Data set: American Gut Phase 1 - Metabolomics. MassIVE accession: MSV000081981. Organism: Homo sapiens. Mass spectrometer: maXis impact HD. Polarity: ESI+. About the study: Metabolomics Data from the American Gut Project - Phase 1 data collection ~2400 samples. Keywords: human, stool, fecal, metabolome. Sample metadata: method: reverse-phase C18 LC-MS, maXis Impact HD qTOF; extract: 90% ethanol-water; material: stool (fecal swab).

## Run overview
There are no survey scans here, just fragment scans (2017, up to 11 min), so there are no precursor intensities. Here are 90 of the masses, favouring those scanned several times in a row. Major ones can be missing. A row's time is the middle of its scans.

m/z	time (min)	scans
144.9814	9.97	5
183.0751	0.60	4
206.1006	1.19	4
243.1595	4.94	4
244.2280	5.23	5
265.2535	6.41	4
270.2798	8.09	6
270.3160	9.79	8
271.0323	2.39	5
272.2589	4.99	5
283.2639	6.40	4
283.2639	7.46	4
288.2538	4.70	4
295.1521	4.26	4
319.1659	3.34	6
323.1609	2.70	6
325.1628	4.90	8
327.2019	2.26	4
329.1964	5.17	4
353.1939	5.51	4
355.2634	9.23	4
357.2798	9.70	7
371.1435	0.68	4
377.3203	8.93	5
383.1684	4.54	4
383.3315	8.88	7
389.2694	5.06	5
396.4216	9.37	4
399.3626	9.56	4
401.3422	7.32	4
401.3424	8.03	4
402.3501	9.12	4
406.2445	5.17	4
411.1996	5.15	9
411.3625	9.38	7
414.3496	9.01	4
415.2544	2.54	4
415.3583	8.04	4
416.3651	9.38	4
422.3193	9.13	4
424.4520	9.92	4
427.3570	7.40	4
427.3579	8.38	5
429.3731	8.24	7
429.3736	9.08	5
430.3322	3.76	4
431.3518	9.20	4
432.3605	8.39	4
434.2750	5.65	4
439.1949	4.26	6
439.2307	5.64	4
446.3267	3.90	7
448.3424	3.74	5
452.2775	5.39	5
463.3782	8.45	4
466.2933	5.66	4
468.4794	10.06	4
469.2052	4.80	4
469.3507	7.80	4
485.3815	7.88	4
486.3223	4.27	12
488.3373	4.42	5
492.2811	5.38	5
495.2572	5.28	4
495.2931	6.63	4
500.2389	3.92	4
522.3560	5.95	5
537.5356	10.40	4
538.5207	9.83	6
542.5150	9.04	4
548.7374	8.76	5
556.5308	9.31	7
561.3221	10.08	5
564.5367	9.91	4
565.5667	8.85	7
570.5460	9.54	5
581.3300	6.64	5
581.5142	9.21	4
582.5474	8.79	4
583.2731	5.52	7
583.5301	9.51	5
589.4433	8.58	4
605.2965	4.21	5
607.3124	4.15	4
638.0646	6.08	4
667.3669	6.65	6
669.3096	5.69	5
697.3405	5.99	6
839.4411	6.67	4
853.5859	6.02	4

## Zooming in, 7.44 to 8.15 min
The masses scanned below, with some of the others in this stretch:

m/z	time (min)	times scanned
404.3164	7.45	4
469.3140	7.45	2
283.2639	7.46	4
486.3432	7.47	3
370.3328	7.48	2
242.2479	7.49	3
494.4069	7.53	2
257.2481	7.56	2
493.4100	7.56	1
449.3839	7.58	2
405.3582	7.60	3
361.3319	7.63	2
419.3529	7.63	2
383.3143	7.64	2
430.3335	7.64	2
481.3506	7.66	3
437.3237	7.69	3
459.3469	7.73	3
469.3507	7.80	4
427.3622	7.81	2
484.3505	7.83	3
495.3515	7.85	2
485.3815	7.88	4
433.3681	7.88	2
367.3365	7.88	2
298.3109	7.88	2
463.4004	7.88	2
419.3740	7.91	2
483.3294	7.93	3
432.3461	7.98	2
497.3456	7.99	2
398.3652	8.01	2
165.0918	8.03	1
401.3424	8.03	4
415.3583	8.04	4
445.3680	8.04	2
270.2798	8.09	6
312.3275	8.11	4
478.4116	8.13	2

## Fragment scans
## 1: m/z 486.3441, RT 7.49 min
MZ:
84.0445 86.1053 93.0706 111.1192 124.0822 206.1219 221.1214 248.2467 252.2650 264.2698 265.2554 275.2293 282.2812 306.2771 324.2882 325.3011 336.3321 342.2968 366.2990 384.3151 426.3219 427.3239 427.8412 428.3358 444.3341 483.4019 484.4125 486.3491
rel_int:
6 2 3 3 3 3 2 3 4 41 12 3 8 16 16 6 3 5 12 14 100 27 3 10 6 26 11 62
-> C26H48NO7+; most likely C26H47NO7 as [M+H]+. No structure assigned. A better scan would help confirm this. (p = 0.75).
Possible structures for C26H47NO7 [M+H]+ (probability):
[(2S,3S,4R)-2-acetamido-3,4-diacetyloxyoctadecyl] acetate, CCCCCCCCCCCCCCC(OC(C)=O)C(OC(C)=O)C(COC(C)=O)NC(C)=O: 31%
[(2R,3R,6S)-2-acetamido-3,6-diacetyloxyoctadecyl] acetate, CCCCCCCCCCCCC(CCC(OC(C)=O)C(COC(C)=O)NC(C)=O)OC(C)=O: 3%
something else: 66%
Assigned peaks:
84.0445 C4H6NO+
264.2698 C18H34N+
426.3219 C24H44NO5+ (loss of C2H4O2)
444.3341 C24H46NO6+ (loss of C2H2O)
486.3491 C26H48NO7+ precursor

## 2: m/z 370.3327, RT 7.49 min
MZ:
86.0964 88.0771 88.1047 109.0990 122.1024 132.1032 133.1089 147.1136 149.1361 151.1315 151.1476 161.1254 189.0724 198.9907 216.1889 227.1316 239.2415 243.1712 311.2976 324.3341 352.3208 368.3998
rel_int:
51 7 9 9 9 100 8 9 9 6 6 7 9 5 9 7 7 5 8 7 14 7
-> The ion is C22H44NO3+. A better scan would help confirm this. (p = 0.96).
Assigned peaks:
86.0964 C5H12N+
132.1032 C6H14NO2+
151.1476 C11H19+
352.3208 C22H42NO2+ (loss of H2O)

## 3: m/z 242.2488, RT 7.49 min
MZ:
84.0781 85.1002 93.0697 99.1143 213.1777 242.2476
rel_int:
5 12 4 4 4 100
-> Ion formula probably C15H32NO+. A better scan would help confirm this.

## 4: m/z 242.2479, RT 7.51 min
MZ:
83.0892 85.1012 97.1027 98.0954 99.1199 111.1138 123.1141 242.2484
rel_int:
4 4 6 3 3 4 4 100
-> Ion formula probably C15H32NO+.

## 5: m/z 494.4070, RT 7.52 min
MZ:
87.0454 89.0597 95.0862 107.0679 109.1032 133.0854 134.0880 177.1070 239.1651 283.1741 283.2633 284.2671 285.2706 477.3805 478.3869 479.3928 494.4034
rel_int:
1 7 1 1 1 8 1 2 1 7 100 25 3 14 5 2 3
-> The ion is C26H56NO7+. Much of the strong signal is not assigned to this ion.

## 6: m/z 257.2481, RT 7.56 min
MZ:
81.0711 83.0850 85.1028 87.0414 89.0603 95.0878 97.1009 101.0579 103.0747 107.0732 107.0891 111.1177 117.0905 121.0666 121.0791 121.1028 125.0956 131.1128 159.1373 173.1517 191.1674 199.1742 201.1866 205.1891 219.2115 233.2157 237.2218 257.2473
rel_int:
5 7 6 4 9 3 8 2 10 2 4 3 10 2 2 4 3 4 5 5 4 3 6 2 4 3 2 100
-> The ion is C16H33O2+.

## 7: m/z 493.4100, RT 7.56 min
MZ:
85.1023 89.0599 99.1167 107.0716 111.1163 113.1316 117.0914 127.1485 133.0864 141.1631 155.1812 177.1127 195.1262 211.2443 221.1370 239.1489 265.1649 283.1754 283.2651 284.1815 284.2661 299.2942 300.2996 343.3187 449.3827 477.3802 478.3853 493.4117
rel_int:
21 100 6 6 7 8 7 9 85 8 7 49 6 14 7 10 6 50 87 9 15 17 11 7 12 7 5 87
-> C27H57O7+; most likely C27H56O7 as [M+H]+. No structure assigned. (p = 0.93). Likely class: Organooxygen compounds.
Possible structures for C27H56O7 [M+H]+ (probability):
CCCCCCCCCCCCCCCOCCOCCOCCOCCOCCOCCO: 45%
something else: 55%
Assigned peaks:
85.1023 C6H13+
99.1167 C7H15+
111.1163 C8H15+
117.0914 C6H13O2+
127.1485 C9H19+
239.1489 C10H23O6+
265.1649 C12H25O6+
283.1754 C12H27O7+
299.2942 C19H39O2+ (loss of C8H18O5)
477.3802 C26H53O7+ (loss of CH4)
493.4117 C27H57O7+ precursor

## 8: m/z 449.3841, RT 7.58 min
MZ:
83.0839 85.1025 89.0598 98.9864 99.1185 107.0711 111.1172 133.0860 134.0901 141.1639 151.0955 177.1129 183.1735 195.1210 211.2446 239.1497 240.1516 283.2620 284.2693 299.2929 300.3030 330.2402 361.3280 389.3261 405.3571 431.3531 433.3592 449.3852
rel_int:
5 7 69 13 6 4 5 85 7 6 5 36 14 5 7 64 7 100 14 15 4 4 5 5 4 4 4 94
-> C25H53O6+; most likely C25H52O6 as [M+H]+. No structure assigned. A better scan would help confirm this. (p = 0.77).
Possible structures for C25H52O6 [M+H]+ (probability):
CCCCCCCCCCCCCCCOCCOCCOCCOCCOCCO: 28%
CCCCCCCCOCCOCCOCCOCCOCCOCCCCCCC: 5%
CCCCCCCCCCOCCOCCOCCOCCOCCOCCCCC: 5%
something else: 62%
Assigned peaks:
111.1172 C8H15+
141.1639 C10H21+
239.1497 C10H23O6+
389.3261 C22H45O5+ (loss of C3H8O)
405.3571 C23H49O5+ (loss of C2H4O)
449.3852 C25H53O6+ precursor

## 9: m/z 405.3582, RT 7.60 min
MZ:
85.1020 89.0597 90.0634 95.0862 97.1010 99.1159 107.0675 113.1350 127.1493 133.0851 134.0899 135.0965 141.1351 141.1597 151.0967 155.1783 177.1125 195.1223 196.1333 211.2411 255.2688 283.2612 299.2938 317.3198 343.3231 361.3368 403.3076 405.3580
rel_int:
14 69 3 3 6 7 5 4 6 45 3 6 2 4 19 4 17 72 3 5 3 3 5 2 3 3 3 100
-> Ion formula probably C23H49O5+. A better scan would help confirm this. (p = 0.73).
Possible structures for C23H48O5 [M+H]+ (probability):
2-[2-[2-(2-pentadecoxyethoxy)ethoxy]ethoxy]ethanol, CCCCCCCCCCCCCCCOCCOCCOCCOCCO: 29%
2-[2-[2-(2-pentadecan-8-yloxyethoxy)ethoxy]ethoxy]ethanol, CCCCCCCC(CCCCCCC)OCCOCCOCCOCCO: 3%
something else: 68%
Assigned peaks:
85.1020 C6H13+
97.1010 C7H13+
127.1493 C9H19+
151.0967 C6H15O4+
195.1223 C8H19O5+
255.2688 C17H35O+ (loss of C6H14O4)
405.3580 C23H49O5+ precursor

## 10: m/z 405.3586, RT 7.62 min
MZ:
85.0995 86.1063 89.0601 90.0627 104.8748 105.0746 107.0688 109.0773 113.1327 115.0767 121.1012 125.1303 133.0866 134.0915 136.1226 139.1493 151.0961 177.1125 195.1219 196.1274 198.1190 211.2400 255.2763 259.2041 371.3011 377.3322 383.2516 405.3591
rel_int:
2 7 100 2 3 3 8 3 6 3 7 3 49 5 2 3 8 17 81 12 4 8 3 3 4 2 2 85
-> Ion formula probably C23H49O5+. A better scan would help confirm this. (p = 0.73).
Possible structures for C23H48O5 [M+H]+ (probability):
2-[2-[2-(2-pentadecoxyethoxy)ethoxy]ethoxy]ethanol, CCCCCCCCCCCCCCCOCCOCCOCCOCCO: 29%
2-[2-[2-(2-pentadecan-8-yloxyethoxy)ethoxy]ethoxy]ethanol, CCCCCCCC(CCCCCCC)OCCOCCOCCOCCO: 3%
something else: 68%
Assigned peaks:
113.1327 C8H17+
121.1012 C9H13+
151.0961 C6H15O4+
405.3591 C23H49O5+ precursor

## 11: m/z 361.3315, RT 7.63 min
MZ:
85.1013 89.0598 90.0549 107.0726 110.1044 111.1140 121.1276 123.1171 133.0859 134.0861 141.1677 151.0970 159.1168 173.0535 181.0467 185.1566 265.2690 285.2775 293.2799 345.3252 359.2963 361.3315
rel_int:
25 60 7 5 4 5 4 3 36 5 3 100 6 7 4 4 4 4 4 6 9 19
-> C21H45O4+; most likely C21H44O4 as [M+H]+. No structure assigned. A better scan would help confirm this. (p = 0.88).
Possible structures for C21H44O4 [M+H]+ (probability):
2-[2-(2-pentadecoxyethoxy)ethoxy]ethanol, CCCCCCCCCCCCCCCOCCOCCOCCO: 35%
something else: 65%
Assigned peaks:
85.1013 C6H13+
151.0970 C6H15O4+
361.3315 C21H45O4+ precursor

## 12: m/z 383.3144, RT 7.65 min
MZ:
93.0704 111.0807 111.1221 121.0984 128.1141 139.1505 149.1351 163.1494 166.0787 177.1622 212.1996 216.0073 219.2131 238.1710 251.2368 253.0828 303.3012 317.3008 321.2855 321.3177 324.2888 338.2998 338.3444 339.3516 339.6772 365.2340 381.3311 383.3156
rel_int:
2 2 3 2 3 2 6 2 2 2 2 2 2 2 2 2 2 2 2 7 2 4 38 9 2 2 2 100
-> Appears at about the same time as scan 11, and the two masses fit one molecule, C21H44O4, as [M+H]+ there and [M+Na]+ here. So this ion is probably C21H44NaO4+.

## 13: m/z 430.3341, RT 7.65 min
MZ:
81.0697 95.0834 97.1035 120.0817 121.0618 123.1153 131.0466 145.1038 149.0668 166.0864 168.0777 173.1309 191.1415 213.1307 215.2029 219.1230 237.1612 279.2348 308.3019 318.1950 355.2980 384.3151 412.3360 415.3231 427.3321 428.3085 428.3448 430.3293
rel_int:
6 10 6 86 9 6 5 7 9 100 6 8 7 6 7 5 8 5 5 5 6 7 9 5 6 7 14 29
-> Ion formula probably C27H44NO3+. A better scan would help confirm this. (p = 0.90).
Assigned peaks:
81.0697 C6H9+
120.0817 C8H10N+
166.0864 C9H12NO2+
430.3293 C27H44NO3+ precursor

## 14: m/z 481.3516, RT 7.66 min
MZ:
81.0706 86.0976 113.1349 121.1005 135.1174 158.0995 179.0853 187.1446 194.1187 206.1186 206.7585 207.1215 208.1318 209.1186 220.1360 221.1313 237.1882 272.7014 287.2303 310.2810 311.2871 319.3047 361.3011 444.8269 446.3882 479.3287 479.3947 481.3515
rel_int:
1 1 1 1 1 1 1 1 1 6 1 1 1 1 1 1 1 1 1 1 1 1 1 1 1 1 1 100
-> By mass alone: 135.1174 C10H15+, 81.0706 C6H9+. No formula scored well. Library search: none.

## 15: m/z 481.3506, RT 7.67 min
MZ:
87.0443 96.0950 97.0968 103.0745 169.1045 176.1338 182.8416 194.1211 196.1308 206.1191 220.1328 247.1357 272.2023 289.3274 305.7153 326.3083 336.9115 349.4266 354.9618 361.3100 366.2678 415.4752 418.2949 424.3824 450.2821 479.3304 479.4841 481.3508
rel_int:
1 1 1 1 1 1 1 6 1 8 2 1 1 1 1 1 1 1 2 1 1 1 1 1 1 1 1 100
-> Ion formula probably C26H50NaO6+. This ion alone may not settle the call.

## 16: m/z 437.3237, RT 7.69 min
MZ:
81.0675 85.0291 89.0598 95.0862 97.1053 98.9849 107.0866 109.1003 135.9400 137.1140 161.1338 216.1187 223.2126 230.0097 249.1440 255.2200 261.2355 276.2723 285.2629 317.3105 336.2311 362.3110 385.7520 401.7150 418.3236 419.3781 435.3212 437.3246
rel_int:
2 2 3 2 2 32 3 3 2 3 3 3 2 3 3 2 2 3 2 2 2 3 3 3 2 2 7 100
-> Ion formula probably C24H46NaO5+. This ion alone may not settle the call. (p = 0.59).
Assigned peaks:
85.0291 C4H5O2+
95.0862 C7H11+
107.0866 C8H11+
161.1338 C12H17+
437.3246 C24H46NaO5+ precursor

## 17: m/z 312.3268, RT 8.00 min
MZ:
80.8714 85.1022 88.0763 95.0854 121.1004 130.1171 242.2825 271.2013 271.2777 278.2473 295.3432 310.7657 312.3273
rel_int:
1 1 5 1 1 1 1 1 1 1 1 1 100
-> The ion is C20H42NO+. (p = 0.92).
Possible structures for C20H41NO [M+H]+ (probability):
4-hexadecylmorpholine, CCCCCCCCCCCCCCCCN1CCOCC1: 11%
Icosanamide, CCCCCCCCCCCCCCCCCCCC(N)=O: 9%
N-hexadecylbutanamide, CCCCCCCCCCCCCCCCNC(=O)CCC: 3%
something else: 77%
Assigned peaks:
85.1022 C6H13+
88.0763 C4H10NO+
95.0854 C7H11+
312.3273 C20H42NO+ precursor

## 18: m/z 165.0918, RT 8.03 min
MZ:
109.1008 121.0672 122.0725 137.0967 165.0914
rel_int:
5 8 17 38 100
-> The ion is C10H13O2+. May be an in-source fragment. (p = 0.94).
Assigned peaks:
109.1008 C8H13+ (loss of C2O2)
122.0725 C8H10O+•
137.0967 C9H13O+ (loss of CO)
165.0914 C10H13O2+ precursor

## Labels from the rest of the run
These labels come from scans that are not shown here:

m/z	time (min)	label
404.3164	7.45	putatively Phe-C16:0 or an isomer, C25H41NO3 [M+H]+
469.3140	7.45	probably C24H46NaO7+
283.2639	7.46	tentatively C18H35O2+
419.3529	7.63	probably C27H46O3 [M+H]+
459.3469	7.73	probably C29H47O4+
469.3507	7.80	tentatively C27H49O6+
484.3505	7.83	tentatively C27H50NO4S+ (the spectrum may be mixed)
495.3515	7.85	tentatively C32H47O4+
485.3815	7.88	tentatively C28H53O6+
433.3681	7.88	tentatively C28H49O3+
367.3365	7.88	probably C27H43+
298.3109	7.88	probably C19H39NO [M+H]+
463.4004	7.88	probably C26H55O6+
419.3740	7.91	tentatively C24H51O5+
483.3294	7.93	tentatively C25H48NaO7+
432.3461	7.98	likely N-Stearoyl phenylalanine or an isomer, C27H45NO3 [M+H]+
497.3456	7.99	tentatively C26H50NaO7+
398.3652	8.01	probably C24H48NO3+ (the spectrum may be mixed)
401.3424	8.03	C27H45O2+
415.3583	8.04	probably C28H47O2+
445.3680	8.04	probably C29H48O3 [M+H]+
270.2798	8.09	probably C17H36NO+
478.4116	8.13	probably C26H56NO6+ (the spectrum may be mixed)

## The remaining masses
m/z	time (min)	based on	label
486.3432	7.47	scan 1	probably C26H47NO7 [M+H]+
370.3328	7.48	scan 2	probably C22H44NO3+
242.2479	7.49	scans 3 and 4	tentatively C15H32NO+
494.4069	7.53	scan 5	probably C26H56NO7+ (the spectrum may be mixed)
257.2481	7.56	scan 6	probably C16H33O2+
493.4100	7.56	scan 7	probably C27H56O7 [M+H]+
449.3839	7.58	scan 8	probably C25H52O6 [M+H]+
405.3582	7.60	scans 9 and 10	tentatively C23H49O5+
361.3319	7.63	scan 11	probably C21H44O4 [M+H]+
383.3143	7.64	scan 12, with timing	probably [M+Na]+ of the molecule that gives 361.3319 (C21H44O4)
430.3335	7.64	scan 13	tentatively C27H44NO3+
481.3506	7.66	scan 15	tentatively C26H50NaO6+
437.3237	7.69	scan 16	tentatively C24H46NaO5+
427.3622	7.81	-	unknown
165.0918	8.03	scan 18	C10H13O2+
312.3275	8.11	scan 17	C20H42NO+

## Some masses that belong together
- At 7.63 min, 2 masses probably come from one molecule, C21H44O4: 361.3319 [M+H]+ and 383.3143 [M+Na]+.